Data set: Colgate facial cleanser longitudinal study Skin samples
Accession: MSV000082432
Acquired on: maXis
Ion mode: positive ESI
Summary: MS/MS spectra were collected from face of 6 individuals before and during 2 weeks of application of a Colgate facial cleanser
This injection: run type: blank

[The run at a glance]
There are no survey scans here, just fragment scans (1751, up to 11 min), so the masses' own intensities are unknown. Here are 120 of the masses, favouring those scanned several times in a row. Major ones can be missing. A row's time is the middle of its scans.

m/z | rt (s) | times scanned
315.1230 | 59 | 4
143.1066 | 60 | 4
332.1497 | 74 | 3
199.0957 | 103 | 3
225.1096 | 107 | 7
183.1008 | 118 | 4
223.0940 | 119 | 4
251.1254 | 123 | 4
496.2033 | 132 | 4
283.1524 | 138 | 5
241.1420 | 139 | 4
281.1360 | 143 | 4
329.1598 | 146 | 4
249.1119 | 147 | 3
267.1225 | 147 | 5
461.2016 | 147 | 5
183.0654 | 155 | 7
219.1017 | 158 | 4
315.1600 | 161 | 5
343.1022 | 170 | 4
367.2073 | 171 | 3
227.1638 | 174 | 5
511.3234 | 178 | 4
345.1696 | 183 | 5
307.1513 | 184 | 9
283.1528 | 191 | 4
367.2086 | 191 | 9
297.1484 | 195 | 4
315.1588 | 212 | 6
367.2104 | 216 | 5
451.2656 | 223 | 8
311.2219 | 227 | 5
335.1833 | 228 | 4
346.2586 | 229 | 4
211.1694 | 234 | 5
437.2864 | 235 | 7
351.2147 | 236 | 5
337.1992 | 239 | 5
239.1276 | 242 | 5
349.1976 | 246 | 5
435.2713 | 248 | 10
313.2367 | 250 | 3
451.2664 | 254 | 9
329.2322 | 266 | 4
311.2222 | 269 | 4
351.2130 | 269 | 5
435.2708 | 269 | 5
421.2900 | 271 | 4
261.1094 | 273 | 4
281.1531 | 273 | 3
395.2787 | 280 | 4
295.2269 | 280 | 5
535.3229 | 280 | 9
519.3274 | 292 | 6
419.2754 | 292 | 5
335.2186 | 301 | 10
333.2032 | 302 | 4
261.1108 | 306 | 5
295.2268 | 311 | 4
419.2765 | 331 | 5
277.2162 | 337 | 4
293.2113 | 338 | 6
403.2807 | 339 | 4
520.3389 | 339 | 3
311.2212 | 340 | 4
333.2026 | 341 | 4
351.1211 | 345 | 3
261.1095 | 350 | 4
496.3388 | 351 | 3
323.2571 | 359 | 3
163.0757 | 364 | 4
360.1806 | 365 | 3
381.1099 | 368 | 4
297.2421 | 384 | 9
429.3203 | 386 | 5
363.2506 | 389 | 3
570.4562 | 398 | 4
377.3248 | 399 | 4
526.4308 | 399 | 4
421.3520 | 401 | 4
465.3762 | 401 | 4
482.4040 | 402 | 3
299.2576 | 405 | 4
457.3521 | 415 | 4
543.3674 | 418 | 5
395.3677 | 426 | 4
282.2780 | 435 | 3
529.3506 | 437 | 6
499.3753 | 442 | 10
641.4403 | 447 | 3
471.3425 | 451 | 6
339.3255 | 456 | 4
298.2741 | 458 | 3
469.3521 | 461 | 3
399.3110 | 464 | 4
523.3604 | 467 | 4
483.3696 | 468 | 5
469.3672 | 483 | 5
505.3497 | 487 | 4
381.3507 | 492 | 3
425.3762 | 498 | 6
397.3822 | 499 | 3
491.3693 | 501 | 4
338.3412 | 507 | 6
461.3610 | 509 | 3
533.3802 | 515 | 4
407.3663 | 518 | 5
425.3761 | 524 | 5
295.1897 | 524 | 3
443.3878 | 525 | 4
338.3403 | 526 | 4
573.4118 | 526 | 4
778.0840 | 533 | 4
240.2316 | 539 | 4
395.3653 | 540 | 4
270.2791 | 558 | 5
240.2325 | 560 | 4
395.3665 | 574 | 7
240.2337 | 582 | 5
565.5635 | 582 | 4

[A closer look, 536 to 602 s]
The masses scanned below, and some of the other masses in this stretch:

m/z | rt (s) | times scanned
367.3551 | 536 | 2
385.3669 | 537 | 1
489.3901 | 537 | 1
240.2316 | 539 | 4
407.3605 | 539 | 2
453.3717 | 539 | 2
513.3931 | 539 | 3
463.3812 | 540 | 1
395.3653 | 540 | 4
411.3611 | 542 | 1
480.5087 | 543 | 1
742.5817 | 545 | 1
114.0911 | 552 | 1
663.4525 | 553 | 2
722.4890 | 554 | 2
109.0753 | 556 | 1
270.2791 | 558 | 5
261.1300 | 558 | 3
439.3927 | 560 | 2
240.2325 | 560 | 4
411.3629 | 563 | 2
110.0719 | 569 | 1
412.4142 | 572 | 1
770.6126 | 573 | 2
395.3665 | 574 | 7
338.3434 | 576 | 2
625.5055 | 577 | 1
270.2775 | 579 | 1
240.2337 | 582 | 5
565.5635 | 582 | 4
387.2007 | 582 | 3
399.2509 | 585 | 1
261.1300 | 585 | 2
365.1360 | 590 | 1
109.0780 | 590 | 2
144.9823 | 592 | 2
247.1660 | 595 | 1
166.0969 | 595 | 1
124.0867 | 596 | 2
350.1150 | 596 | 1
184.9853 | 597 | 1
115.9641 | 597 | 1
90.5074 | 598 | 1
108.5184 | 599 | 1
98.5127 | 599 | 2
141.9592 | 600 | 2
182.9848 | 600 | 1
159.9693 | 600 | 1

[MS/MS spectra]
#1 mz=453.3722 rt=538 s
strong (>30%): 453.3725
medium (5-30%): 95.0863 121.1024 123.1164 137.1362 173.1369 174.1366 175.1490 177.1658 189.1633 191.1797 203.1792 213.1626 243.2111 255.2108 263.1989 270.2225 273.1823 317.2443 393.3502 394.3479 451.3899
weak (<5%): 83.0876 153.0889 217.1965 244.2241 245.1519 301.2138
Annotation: The ion is C31H49O2+.
Peaks:
95.0863 = C7H11+
123.1164 = C9H15+
175.1490 = C13H19+
189.1633 = C14H21+
191.1797 = C14H23+
203.1792 = C15H23+
213.1626 = C16H21+
217.1965 = C16H25+
243.2111 = C18H27+
245.1519 = C16H21O2+
255.2108 = C19H27+
263.1989 = C17H27O2+
273.1823 = C18H25O2+
301.2138 = C20H29O2+
393.3502 = C29H45+ (C2H4O2 lost)
453.3725 = C31H49O2+ (precursor)

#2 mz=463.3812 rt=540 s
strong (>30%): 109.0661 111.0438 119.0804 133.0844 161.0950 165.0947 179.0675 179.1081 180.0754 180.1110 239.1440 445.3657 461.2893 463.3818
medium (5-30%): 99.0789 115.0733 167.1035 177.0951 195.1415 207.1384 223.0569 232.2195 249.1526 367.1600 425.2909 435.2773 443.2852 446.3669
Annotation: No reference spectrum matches. No confident formula. Small ions: 119.0804 C4H11N2O2+.

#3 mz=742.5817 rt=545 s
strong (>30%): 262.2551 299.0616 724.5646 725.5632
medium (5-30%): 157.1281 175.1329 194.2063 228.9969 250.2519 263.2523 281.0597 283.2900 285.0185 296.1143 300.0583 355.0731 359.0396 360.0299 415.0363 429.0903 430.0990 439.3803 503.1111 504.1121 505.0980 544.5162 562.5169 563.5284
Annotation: The ion is C42H80NO9+.

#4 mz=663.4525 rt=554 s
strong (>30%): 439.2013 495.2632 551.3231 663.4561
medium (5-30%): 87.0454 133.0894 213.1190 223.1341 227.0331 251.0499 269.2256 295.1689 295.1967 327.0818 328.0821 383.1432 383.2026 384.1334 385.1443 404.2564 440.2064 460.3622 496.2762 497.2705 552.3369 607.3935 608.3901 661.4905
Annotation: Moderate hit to Tris(2,4-di-tert-butylphenyl)phosphate, CC(C)(C)c1ccc(OP(=O)(Oc2ccc(C(C)(C)C)cc2C(C)(C)C)Oc2ccc(C(C)(C)C)cc2C(C)(C)C)c(C(C)(C)C)c1; C42H63O4P as [M+H]+. The formula is firmer than the structure.
Peaks:
383.1432 = C22H24O4P+
439.2013 = C26H32O4P+
495.2632 = C30H40O4P+
607.3935 = C38H56O4P+ (C4H8 lost)
663.4561 = C42H64O4P+ (precursor)

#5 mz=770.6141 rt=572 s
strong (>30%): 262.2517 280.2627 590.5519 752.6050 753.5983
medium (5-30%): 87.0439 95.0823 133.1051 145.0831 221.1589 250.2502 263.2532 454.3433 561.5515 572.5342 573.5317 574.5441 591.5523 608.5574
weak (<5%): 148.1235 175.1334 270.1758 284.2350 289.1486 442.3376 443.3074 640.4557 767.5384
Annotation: C44H84NO9+; most likely C44H83NO9 as [M+H]+. No structure assigned. Class: Sphingolipids.
Peaks:
87.0439 = C4H7O2+
175.1334 = C9H19O3+
262.2517 = C18H32N+
280.2627 = C18H34NO+
284.2350 = C20H30N+
574.5441 = C34H72NO5+
590.5519 = C38H72NO3+
591.5523 = C42H71O+
608.5574 = C38H74NO4+
752.6050 = C44H82NO8+ (H2O lost)

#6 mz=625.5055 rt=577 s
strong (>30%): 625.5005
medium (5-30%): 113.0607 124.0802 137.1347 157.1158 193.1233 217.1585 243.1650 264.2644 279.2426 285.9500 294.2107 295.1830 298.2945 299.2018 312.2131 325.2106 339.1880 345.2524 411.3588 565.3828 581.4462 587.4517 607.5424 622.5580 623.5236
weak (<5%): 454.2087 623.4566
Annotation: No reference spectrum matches. No confident formula. Small ions: 113.0607 C6H9O2+.

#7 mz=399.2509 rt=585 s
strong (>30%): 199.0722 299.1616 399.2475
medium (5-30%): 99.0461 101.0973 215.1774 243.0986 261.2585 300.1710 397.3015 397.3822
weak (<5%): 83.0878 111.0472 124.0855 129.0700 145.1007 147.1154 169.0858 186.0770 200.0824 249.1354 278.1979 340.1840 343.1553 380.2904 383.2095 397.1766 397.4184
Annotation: [M+H]+ of C18H39O7P; best candidate, uncertain: Tri(butoxyethyl)phosphate, CCCCOCCOP(=O)(OCCOCCCC)OCCOCCCC. Class: Organic phosphoric acids and derivatives.
Peaks:
101.0973 = C6H13O+
199.0722 = C6H16O5P+
215.1774 = C16H23+
243.0986 = C8H20O6P+
299.1616 = C12H28O6P+
399.2475 = C18H40O7P+ (precursor)
Possible structures for C18H39O7P [M+H]+ (probability):
Tri(butoxyethyl)phosphate, CCCCOCCOP(=O)(OCCOCCCC)OCCOCCCC 0.72
tris[1-(2-methylpropoxy)ethyl] phosphate, CC(C)COC(C)OP(=O)(OC(C)OCC(C)C)OC(C)OCC(C)C 0.07
something else 0.21

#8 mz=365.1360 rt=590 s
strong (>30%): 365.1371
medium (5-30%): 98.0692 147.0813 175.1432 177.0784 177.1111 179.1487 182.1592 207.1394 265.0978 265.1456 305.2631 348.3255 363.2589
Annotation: Tentative composition C20H22NaO5+. Another ion of the same compound would help confirm this.

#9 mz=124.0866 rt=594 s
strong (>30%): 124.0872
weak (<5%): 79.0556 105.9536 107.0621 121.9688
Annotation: C6H10N3+; most likely C6H9N3 as [M+H]+. No structure assigned.

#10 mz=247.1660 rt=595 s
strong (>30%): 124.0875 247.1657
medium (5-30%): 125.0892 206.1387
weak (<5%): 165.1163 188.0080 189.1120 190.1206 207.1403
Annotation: Comes out with scan 9, and together they fit one molecule, C6H9N3, as [M+H]+ there and [2M+H]+ here. So this ion is probably C12H19N6+.
Peaks:
124.0875 = C6H10N3+
206.1387 = C10H16N5+ (C2H3N lost)
247.1657 = C12H19N6+ (precursor)

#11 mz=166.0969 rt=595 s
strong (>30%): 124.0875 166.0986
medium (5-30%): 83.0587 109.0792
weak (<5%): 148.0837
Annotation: Tentative composition C8H12N3O+. This scan alone may not settle the call.
Peaks:
124.0875 = C6H10N3+ (C2H2O lost)
166.0986 = C8H12N3O+ (precursor)

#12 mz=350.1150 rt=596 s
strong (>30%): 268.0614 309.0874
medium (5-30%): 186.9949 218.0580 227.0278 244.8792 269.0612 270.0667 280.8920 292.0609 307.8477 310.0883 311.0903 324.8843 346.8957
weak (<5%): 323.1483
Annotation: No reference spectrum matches. Ranked ion formulas (unconfirmed): C16H20N3O4S+, score 0.09.

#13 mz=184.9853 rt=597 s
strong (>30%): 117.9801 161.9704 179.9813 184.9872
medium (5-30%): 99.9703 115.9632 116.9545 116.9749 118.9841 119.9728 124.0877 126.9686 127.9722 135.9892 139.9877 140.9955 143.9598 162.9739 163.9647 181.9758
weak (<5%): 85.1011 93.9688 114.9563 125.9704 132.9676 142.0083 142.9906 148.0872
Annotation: Reads as inorganic or metal-containing ion.

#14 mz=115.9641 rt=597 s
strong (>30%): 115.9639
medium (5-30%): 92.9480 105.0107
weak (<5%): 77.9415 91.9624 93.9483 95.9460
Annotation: Reads as inorganic or metal-containing ion. This scan alone may not settle the call.

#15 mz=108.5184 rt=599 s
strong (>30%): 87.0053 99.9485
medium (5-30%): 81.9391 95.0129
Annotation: Reads as inorganic or metal-containing ion. This scan alone may not settle the call.

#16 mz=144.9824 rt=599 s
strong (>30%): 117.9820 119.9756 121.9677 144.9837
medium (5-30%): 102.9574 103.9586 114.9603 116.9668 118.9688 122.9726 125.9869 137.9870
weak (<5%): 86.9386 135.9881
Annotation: Reads as inorganic or metal-containing ion.

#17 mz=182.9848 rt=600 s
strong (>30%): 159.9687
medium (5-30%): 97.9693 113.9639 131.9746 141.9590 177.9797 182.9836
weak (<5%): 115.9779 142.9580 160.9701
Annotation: Reads as inorganic or metal-containing ion.

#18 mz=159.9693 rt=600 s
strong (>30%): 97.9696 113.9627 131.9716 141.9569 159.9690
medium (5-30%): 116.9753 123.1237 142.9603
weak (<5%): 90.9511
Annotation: Reads as inorganic or metal-containing ion.

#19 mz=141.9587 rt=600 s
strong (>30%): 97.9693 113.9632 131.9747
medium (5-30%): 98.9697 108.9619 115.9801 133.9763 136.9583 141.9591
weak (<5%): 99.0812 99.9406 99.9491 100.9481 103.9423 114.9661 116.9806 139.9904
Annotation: Reads as inorganic or metal-containing ion.

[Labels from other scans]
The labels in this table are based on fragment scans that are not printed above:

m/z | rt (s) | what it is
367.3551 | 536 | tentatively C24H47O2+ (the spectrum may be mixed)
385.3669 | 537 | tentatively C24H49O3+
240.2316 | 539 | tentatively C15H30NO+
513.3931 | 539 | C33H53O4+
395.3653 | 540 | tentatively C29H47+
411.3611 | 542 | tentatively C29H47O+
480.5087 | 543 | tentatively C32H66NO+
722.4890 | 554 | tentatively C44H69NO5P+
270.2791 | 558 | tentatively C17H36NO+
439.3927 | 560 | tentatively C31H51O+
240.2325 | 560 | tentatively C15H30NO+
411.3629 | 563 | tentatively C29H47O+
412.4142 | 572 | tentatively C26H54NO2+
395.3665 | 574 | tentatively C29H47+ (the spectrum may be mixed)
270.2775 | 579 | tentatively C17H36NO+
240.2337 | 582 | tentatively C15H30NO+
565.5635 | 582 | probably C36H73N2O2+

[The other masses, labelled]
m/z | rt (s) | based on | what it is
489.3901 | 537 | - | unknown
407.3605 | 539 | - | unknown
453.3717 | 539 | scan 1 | C31H49O2+
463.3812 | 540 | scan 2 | unknown
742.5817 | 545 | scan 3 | probably C42H80NO9+
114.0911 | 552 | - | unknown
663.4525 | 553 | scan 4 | tentatively Tris(2,4-di-tert-butylphenyl)phosphate or an isomer, C42H63O4P [M+H]+, usually a lab contaminant
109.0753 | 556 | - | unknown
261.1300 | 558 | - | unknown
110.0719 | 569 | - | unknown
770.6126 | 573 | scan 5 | probably C44H83NO9 [M+H]+
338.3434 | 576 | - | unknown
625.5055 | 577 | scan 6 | unknown
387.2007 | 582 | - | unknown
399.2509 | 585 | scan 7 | tentatively Tri(butoxyethyl)phosphate, C18H39O7P [M+H]+, usually a lab contaminant
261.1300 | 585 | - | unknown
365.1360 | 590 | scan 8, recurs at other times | tentatively C20H22NaO5+ (perhaps background, or a peak's tail)
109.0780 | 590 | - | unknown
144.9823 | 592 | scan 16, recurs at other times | probably an inorganic or metal-containing ion (perhaps background, or a peak's tail)
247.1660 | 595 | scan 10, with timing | probably [2M+H]+ of the molecule that gives 124.0867 (C6H9N3)
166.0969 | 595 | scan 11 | tentatively C8H12N3O+
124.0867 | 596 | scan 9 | probably C6H9N3 [M+H]+
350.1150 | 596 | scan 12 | unknown
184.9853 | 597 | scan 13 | probably an inorganic or metal-containing ion
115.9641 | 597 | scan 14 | probably an inorganic or metal-containing ion
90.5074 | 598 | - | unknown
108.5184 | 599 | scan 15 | probably an inorganic or metal-containing ion
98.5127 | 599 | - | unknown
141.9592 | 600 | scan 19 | probably an inorganic or metal-containing ion
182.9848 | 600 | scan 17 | probably an inorganic or metal-containing ion
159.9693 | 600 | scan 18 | probably an inorganic or metal-containing ion

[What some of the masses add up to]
- At 596 s, 2 masses probably come from one molecule, C6H9N3: 124.0867 [M+H]+ and 247.1660 [2M+H]+.